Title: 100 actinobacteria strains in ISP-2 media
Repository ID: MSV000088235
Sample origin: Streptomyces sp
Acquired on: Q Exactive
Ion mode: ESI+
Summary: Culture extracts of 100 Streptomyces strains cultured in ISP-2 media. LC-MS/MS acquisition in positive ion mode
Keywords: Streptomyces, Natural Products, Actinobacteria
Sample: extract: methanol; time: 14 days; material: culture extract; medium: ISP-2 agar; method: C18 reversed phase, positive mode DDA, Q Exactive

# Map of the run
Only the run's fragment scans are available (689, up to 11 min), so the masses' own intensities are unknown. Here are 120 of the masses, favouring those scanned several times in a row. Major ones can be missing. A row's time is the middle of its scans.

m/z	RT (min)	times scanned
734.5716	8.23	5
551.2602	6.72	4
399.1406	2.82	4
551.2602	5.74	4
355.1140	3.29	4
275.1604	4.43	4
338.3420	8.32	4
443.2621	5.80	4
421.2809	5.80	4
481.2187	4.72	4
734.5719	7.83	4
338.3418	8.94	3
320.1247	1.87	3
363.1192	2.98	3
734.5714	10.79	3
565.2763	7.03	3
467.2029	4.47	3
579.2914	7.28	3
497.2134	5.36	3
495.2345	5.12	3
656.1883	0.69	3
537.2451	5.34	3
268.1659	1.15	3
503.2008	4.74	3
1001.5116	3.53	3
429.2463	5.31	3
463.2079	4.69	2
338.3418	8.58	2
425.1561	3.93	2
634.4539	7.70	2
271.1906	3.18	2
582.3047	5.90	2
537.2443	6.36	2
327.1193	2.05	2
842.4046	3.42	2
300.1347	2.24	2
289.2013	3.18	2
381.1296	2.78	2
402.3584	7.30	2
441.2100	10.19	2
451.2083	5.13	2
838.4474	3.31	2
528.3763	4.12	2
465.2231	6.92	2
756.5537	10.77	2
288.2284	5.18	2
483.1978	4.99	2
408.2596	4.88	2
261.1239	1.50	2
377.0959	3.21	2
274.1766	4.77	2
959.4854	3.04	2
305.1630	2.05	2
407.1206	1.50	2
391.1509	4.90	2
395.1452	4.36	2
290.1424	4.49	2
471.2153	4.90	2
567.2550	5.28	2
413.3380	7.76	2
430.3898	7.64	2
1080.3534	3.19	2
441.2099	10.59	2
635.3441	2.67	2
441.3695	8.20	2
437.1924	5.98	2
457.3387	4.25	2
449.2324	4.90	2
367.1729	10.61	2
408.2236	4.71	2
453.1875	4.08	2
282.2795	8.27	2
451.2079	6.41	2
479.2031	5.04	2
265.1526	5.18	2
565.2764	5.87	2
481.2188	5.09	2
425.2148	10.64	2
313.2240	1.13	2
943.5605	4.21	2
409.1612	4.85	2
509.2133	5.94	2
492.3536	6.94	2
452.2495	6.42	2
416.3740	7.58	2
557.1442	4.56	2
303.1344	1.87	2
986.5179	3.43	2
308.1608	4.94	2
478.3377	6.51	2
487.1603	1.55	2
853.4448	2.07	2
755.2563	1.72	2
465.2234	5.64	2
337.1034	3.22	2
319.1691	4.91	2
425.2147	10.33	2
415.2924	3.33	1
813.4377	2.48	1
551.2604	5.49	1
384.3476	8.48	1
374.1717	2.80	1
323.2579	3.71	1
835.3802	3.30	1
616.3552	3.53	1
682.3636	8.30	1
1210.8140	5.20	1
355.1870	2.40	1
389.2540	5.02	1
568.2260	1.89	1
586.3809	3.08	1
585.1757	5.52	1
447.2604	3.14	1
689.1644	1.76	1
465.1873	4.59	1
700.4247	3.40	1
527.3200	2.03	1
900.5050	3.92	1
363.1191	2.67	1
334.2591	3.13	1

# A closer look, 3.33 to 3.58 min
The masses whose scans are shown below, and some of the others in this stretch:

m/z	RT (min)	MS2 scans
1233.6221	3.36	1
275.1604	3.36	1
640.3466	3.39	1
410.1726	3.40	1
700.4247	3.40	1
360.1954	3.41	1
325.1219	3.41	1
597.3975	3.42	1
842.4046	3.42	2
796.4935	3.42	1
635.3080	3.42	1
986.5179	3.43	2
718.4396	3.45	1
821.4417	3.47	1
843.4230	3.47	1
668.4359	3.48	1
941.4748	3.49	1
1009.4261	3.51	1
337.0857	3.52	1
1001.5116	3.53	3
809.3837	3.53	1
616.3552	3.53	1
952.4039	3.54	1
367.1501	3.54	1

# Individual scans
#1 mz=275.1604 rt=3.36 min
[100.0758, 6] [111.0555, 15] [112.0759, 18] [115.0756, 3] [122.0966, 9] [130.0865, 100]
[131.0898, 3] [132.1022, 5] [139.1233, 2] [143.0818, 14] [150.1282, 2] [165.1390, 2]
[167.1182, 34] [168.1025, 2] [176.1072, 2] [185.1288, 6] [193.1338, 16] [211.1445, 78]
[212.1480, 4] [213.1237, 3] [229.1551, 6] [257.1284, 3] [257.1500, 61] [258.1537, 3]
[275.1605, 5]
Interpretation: C12H23N2O5+; most likely C12H22N2O5 as [M+H]+. No structure assigned. (p = 0.99). Likely class: Carboxylic acids and derivatives.
Peaks:
100.0758 C5H10NO+
111.0555 C5H7N2O+
112.0759 C6H10NO+
122.0966 C8H12N+
130.0865 C6H12NO2+
132.1022 C6H14NO2+
143.0818 C6H11N2O2+
167.1182 C9H15N2O+
185.1288 C9H17N2O2+ (loss of C3H6O3)
193.1338 C11H17N2O+
211.1445 C11H19N2O2+ (loss of CH2O2 + H2O)
229.1551 C11H21N2O3+ (loss of CH2O2)
257.1500 C12H21N2O4+ (loss of H2O)
275.1605 C12H23N2O5+ (precursor)

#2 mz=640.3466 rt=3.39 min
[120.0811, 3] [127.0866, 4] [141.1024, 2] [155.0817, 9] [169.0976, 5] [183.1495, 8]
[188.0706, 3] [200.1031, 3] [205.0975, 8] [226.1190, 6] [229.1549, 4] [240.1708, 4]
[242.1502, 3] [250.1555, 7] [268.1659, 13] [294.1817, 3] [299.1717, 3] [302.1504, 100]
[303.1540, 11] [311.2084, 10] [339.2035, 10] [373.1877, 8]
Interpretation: Ion formula probably C32H46N7O7+. (p = 0.62).
Candidates for C32H45N7O7 [M+H]+, with the chance of each:
17% CC(C)CC(NC(=O)CNC(=O)C1CCCN1)C(=O)NC(C)C(=O)N1CCCC1C(=O)NC(Cc1c[nH]c2ccccc12)C(=O)O (in silico)
83% not listed
Peaks:
155.0817 C7H11N2O2+
169.0976 C8H13N2O2+
183.1495 C10H19N2O+
205.0975 C11H13N2O2+
226.1190 C10H16N3O3+
240.1708 C12H22N3O2+
250.1555 C13H20N3O2+
268.1659 C13H22N3O3+
302.1504 C16H20N3O3+
311.2084 C15H27N4O3+
339.2035 C16H27N4O4+
373.1877 C19H25N4O4+

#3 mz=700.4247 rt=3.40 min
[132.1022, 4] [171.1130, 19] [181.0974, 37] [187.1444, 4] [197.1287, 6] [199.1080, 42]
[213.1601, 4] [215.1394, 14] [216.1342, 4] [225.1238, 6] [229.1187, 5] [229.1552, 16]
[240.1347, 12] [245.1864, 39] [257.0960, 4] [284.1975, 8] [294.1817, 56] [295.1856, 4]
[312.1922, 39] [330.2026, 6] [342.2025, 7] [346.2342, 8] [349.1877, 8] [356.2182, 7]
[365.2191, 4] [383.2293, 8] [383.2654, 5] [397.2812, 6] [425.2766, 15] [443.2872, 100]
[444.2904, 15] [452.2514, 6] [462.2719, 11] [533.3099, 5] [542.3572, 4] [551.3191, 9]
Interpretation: C32H58N7O10+; most likely C32H57N7O10 as [M+H]+. No structure assigned. A better scan would help confirm this. (p = 0.73).
Peaks:
171.1130 C8H15N2O2+
181.0974 C9H13N2O2+
197.1287 C10H17N2O2+
199.1080 C9H15N2O3+
215.1394 C10H19N2O3+
216.1342 C9H18N3O3+
225.1238 C11H17N2O3+
229.1552 C11H21N2O3+
240.1347 C11H18N3O3+
245.1864 C12H25N2O3+
284.1975 C14H26N3O3+
294.1817 C15H24N3O3+
349.1877 C17H25N4O4+

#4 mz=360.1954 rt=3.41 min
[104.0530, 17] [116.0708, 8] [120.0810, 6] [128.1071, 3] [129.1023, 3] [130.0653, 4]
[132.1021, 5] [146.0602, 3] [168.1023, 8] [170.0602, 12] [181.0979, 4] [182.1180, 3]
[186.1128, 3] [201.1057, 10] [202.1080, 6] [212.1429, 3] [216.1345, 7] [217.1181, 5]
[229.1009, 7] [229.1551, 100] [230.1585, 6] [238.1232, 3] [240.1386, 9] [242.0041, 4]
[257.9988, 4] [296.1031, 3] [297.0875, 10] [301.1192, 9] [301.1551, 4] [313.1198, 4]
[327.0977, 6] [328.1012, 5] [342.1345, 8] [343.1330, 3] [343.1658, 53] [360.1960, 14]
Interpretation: C16H30N3O4S+; most likely C16H29N3O4S as [M+H]+. No structure assigned. (p = 0.84).
Candidates for C16H29N3O4S [M+H]+, with the chance of each:
38% Met-Pro-Ile, CCC(C)C(NC(=O)C1CCCN1C(=O)C(N)CCSC)C(=O)O
9% Met-Pro-Leu, CSCCC(N)C(=O)N1CCCC1C(=O)NC(CC(C)C)C(=O)O
4% CSCCC(N)C(=O)N1CCC(C(=O)NC(C(=O)O)C(C)C)CC1
4% COC(=O)C(NC(=O)C1CCCN1C(=O)C(N)CCSC)C(C)C (in silico)
45% not listed
Peaks:
104.0530 C4H10NS+
116.0708 C5H10NO2+
120.0810 C8H10N+
130.0653 C9H8N+
132.1021 C6H14NO2+
168.1023 C9H14NO2+
201.1057 C9H17N2OS+
202.1080 C9H16NO4+
216.1345 C9H18N3O3+
217.1181 C9H17N2O4+
229.1009 C10H17N2O2S+
229.1551 C11H21N2O3+
240.1386 C8H22N3O3S+
360.1960 C16H30N3O4S+ (precursor)

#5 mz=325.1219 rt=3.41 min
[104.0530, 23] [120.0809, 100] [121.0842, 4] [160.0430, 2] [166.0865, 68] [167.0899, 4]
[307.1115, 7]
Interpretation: Likely N-formylmethionylphenylalanine, CSCCC(NC=O)C(=O)NC(Cc1ccccc1)C(=O)O or a close isomer (C15H20N2O4S, [M+H]+). (p = 0.75). Likely class: Carboxylic acids and derivatives.
Peaks:
104.0530 C4H10NS+
120.0809 C8H10N+
166.0865 C9H12NO2+
307.1115 C15H19N2O3S+ (loss of H2O)

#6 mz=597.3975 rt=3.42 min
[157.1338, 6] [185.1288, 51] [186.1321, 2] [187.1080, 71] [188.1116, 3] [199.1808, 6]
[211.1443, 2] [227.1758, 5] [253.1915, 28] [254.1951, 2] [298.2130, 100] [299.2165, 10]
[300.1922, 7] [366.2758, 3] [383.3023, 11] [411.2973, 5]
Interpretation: C29H53N6O7+; most likely C29H52N6O7 as [M+H]+. No structure assigned. (p = 0.94). Likely class: Polypeptides.
Peaks:
157.1338 C8H17N2O+
185.1288 C9H17N2O2+
187.1080 C8H15N2O3+
199.1808 C11H23N2O+
227.1758 C12H23N2O2+
253.1915 C14H25N2O2+
298.2130 C15H28N3O3+
300.1922 C14H26N3O4+
383.3023 C20H39N4O3+
411.2973 C21H39N4O4+

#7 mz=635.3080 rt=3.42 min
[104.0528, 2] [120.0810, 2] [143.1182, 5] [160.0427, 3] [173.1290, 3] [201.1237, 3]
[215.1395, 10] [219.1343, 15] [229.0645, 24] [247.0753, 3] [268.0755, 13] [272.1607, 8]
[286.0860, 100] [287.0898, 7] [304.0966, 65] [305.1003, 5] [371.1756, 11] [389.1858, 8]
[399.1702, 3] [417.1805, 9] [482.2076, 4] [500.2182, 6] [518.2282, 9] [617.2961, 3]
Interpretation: Ranked ion formulas (unconfirmed): C34H43N4O8+, score 0.13.

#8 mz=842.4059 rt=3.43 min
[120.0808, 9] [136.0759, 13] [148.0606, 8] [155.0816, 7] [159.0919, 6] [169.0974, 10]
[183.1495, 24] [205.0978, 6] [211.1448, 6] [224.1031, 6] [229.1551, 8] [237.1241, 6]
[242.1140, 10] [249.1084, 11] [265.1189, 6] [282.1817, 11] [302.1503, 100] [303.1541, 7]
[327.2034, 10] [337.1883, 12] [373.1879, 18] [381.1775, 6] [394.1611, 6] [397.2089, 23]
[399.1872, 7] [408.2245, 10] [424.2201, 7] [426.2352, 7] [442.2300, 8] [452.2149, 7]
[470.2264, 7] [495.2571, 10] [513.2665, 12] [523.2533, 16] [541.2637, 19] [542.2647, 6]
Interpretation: Low-mass fragments fit 159.0919 C10H11N2+, 155.0816 C7H11N2O2+, 136.0759 C8H10NO+, 120.0808 C8H10N+.

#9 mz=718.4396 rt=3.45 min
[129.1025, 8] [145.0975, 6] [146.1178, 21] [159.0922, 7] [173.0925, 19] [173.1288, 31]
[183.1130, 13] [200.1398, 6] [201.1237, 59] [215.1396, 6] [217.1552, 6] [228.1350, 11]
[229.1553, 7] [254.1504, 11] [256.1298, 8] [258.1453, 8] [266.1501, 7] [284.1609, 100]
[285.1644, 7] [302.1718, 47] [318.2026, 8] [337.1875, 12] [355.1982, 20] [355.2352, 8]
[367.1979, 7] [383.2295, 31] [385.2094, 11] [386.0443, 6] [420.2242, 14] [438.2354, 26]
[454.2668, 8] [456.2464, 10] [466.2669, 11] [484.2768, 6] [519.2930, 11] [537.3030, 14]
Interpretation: Low-mass fragments fit 146.1178 C7H16NO2+, 129.1025 C6H13N2O+.

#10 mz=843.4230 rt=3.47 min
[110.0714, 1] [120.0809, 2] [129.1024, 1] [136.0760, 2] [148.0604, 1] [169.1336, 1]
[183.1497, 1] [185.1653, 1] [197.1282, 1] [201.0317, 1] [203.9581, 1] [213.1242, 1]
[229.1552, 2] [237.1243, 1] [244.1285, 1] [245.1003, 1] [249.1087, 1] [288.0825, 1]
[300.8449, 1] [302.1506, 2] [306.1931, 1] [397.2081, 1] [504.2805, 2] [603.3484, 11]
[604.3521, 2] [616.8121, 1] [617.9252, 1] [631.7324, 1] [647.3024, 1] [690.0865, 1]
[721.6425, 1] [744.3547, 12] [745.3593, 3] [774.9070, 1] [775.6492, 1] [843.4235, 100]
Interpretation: C38H60N8NaO12+; most likely C38H60N8O12 as [M+Na]+. No structure assigned. Another ion of the same compound would help confirm this. (p = 0.87).
Peaks:
110.0714 C5H8N3+
120.0809 C8H10N+
129.1024 C6H13N2O+
136.0760 C8H10NO+
148.0604 C5H10NO4+
169.1336 C9H17N2O+
183.1497 C10H19N2O+
185.1653 C10H21N2O+
197.1282 C10H17N2O2+
843.4235 C38H60N8NaO12+ (precursor)

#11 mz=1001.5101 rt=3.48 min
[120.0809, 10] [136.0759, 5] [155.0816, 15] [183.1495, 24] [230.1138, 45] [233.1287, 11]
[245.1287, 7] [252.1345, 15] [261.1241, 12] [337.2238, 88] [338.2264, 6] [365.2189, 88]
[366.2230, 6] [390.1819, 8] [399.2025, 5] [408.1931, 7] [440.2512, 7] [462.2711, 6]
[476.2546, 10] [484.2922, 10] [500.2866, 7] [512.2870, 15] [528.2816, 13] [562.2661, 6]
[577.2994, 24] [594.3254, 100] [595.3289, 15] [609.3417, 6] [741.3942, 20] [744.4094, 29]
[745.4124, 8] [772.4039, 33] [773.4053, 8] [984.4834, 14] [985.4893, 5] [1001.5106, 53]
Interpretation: Tentatively CCC(C)C(NC(=O)C1CCCN1C(=O)CNC(=O)C1CCCN1C(=O)C(Cc1ccccc1)NC(=O)C1CCCN1C(=O)C(N)Cc1ccc(O)cc1)C(=O)N1CCCC1C(=O)NC(CC(N)=O)C(=O)O or a related isomer (C50H68N10O12, [M+H]+). (p = 0.51). Likely class: Carboxylic acids and derivatives.
Candidates for C50H68N10O12 [M+H]+, with the chance of each:
38% CCC(C)C(NC(=O)C1CCCN1C(=O)CNC(=O)C1CCCN1C(=O)C(Cc1ccccc1)NC(=O)C1CCCN1C(=O)C(N)Cc1ccc(O)cc1)C(=O)N1CCCC1C(=O)NC(CC(N)=O)C(=O)O
62% not listed
Peaks:
120.0809 C8H10N+
136.0759 C8H10NO+
155.0816 C7H11N2O2+
183.1495 C10H19N2O+
233.1287 C13H17N2O2+
245.1287 C14H17N2O2+
252.1345 C12H18N3O3+
261.1241 C14H17N2O3+
984.4834 C50H66N9O12+ (loss of NH3)
1001.5106 C50H69N10O12+ (precursor)

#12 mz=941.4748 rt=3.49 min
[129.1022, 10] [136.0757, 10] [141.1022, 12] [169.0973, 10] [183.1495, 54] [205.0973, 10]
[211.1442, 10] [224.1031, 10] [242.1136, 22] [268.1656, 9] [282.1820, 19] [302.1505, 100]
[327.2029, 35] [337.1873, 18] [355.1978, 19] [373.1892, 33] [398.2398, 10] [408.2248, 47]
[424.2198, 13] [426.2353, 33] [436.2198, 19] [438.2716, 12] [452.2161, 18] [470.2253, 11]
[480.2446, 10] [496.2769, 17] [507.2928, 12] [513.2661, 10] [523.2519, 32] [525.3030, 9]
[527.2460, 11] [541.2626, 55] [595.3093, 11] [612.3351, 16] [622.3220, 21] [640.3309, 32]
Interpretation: Low-mass fragments fit 169.0973 C8H13N2O2+, 136.0757 C8H10NO+.

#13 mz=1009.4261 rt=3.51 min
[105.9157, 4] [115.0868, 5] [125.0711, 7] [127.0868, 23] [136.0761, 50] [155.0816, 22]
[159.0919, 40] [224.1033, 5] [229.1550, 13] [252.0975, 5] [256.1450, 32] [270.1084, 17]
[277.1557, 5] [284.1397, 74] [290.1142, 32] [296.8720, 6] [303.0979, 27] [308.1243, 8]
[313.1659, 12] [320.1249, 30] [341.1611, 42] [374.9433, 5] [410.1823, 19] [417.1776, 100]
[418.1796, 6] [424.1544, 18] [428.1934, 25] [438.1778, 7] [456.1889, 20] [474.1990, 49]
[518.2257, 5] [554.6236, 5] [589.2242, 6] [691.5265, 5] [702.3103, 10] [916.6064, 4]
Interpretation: Low-mass fragments fit 159.0919 C10H11N2+, 155.0816 C7H11N2O2+, 136.0761 C8H10NO+, 127.0868 C6H11N2O+, 125.0711 C6H9N2O+, 115.0868 C5H11N2O+.

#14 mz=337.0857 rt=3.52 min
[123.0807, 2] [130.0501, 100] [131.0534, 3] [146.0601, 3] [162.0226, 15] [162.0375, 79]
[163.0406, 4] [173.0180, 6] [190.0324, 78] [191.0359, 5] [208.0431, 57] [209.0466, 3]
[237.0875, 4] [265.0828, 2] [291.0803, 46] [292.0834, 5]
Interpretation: C15H17N2O5S+; most likely C15H16N2O5S as [M+H]+. No structure assigned. (p = 0.95). Likely class: Carboxylic acids and derivatives.
Peaks:
130.0501 C5H8NO3+
162.0226 C5H8NO3S+
162.0375 C9H8NS+
190.0324 C10H8NOS+
208.0431 C10H10NO2S+
237.0875 C11H13N2O4+ (loss of C4H4OS)
291.0803 C14H15N2O3S+ (loss of CH2O2)

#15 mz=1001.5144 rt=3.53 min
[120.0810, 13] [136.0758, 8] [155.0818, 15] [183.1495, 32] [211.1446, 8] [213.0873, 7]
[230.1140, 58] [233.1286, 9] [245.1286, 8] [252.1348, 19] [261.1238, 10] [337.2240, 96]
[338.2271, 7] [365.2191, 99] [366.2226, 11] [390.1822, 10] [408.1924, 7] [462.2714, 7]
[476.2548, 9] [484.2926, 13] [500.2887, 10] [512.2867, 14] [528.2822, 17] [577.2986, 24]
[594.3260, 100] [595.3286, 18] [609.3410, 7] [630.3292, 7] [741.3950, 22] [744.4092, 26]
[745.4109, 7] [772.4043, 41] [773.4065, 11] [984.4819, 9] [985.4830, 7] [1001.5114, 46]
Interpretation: Tentatively CCC(C)C(NC(=O)C1CCCN1C(=O)CNC(=O)C1CCCN1C(=O)C(Cc1ccccc1)NC(=O)C1CCCN1C(=O)C(N)Cc1ccc(O)cc1)C(=O)N1CCCC1C(=O)NC(CC(N)=O)C(=O)O or a related isomer (C50H68N10O12, [M+H]+). (p = 0.51). Likely class: Carboxylic acids and derivatives.
Candidates for C50H68N10O12 [M+H]+, with the chance of each:
38% CCC(C)C(NC(=O)C1CCCN1C(=O)CNC(=O)C1CCCN1C(=O)C(Cc1ccccc1)NC(=O)C1CCCN1C(=O)C(N)Cc1ccc(O)cc1)C(=O)N1CCCC1C(=O)NC(CC(N)=O)C(=O)O
62% not listed
Peaks:
120.0810 C8H10N+
136.0758 C8H10NO+
155.0818 C7H11N2O2+
183.1495 C10H19N2O+
211.1446 C11H19N2O2+
233.1286 C13H17N2O2+
245.1286 C14H17N2O2+
252.1348 C12H18N3O3+
261.1238 C14H17N2O3+
984.4819 C50H66N9O12+ (loss of NH3)
985.4830 C49H65N10O12+ (loss of CH4)
1001.5114 C50H69N10O12+ (precursor)

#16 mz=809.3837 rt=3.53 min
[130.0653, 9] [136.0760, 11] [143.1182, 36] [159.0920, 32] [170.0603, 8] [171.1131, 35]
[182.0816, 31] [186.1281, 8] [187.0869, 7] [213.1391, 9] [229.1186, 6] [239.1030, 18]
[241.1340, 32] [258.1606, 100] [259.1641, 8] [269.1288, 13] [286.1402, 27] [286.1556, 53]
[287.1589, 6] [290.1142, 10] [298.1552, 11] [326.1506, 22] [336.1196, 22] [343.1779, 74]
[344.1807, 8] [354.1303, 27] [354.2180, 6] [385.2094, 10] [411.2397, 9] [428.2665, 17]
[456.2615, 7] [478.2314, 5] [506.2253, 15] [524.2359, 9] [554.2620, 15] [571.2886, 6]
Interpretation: Ion formula probably C39H53N8O11+. (p = 0.58).
Peaks:
130.0653 C9H8N+
136.0760 C8H10NO+
143.1182 C7H15N2O+
159.0920 C10H11N2+
170.0603 C11H8NO+
171.1131 C8H15N2O2+
182.0816 C9H12NO3+
186.1281 C13H16N+
187.0869 C11H11N2O+
213.1391 C14H17N2+
241.1340 C15H17N2O+
258.1606 C15H20N3O+
269.1288 C16H17N2O2+
286.1556 C16H20N3O2+
298.1552 C17H20N3O2+
326.1506 C18H20N3O3+
354.2180 C21H28N3O2+
506.2253 C23H32N5O8+
524.2359 C23H34N5O9+

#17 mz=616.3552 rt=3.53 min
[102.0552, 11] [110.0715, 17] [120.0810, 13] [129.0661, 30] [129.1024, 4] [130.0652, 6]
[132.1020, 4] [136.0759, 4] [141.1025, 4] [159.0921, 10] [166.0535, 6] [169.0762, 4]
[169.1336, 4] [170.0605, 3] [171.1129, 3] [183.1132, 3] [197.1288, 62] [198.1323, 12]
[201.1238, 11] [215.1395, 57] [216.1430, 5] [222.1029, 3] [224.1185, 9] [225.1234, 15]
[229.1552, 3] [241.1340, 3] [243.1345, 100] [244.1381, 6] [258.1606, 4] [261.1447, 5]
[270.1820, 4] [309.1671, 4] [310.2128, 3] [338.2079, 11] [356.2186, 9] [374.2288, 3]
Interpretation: C28H50N5O10+; most likely C28H49N5O10 as [M+H]+. No structure assigned. (p = 0.92).
Peaks:
102.0552 C4H8NO2+
110.0715 C5H8N3+
120.0810 C8H10N+
129.0661 C5H9N2O2+
130.0652 C9H8N+
159.0921 C10H11N2+
169.1336 C9H17N2O+
197.1288 C10H17N2O2+
201.1238 C9H17N2O3+
215.1395 C10H19N2O3+
224.1185 C14H14N3+
225.1234 C11H17N2O3+
243.1345 C11H19N2O4+
258.1606 C15H20N3O+
261.1447 C11H21N2O5+
309.1671 C12H25N2O7+
338.2079 C17H28N3O4+
356.2186 C17H30N3O5+

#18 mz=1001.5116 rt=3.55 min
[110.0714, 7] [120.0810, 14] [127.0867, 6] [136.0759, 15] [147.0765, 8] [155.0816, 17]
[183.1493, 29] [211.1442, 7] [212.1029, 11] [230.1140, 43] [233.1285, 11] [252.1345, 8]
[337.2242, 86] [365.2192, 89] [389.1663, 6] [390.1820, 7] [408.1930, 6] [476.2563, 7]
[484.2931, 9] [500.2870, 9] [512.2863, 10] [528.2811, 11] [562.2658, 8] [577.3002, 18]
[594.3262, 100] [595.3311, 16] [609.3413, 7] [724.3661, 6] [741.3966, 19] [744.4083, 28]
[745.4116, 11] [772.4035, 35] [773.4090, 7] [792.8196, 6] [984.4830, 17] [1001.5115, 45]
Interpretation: Tentatively CCC(C)C(NC(=O)C1CCCN1C(=O)CNC(=O)C1CCCN1C(=O)C(Cc1ccccc1)NC(=O)C1CCCN1C(=O)C(N)Cc1ccc(O)cc1)C(=O)N1CCCC1C(=O)NC(CC(N)=O)C(=O)O or a related isomer (C50H68N10O12, [M+H]+). (p = 0.51). Likely class: Carboxylic acids and derivatives.
Candidates for C50H68N10O12 [M+H]+, with the chance of each:
38% CCC(C)C(NC(=O)C1CCCN1C(=O)CNC(=O)C1CCCN1C(=O)C(Cc1ccccc1)NC(=O)C1CCCN1C(=O)C(N)Cc1ccc(O)cc1)C(=O)N1CCCC1C(=O)NC(CC(N)=O)C(=O)O
62% not listed
Peaks:
110.0714 C5H8N3+
120.0810 C8H10N+
127.0867 C6H11N2O+
136.0759 C8H10NO+
147.0765 C5H11N2O3+
155.0816 C7H11N2O2+
183.1493 C10H19N2O+
211.1442 C11H19N2O2+
212.1029 C9H14N3O3+
233.1285 C13H17N2O2+
252.1345 C12H18N3O3+
337.2242 C17H29N4O3+
984.4830 C50H66N9O12+ (loss of NH3)
1001.5115 C50H69N10O12+ (precursor)

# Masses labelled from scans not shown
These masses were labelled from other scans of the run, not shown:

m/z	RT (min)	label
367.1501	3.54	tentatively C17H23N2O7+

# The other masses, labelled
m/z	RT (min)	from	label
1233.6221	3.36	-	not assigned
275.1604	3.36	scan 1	probably C12H22N2O5 [M+H]+
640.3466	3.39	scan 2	tentatively C32H46N7O7+
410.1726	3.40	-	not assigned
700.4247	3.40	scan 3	probably C32H57N7O10 [M+H]+
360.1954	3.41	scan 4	probably C16H29N3O4S [M+H]+
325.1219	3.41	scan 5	likely N-formylmethionylphenylalanine or an isomer, C15H20N2O4S [M+H]+
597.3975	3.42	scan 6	probably C29H52N6O7 [M+H]+
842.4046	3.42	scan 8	not assigned
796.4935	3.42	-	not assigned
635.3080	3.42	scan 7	not assigned
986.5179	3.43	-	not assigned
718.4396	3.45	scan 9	not assigned
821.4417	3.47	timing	probably [M+H]+ of the molecule that gives 843.4230 (C38H60N8O12)
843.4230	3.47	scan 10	probably C38H60N8O12 [M+Na]+
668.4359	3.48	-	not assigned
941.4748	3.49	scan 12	not assigned
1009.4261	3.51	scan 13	not assigned
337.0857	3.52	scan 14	probably C15H16N2O5S [M+H]+
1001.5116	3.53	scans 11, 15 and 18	tentatively CCC(C)C(NC(=O)C1CCCN1C(=O)CNC(=O)C1CCCN1C(=O)C(Cc1ccccc1)NC(=O)C1CCCN1C(=O)C(N)Cc1ccc(O)cc1)C(=O)N1CCCC1C(=O)NC(CC(N)=O)C(=O)O or an isomer, C50H68N10O12 [M+H]+
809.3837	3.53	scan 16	tentatively C39H53N8O11+
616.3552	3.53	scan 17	probably C28H49N5O10 [M+H]+
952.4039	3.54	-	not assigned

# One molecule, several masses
- At 3.47 min, 2 masses probably come from one molecule, C38H60N8O12: 843.4230 [M+Na]+ and 821.4417 [M+H]+.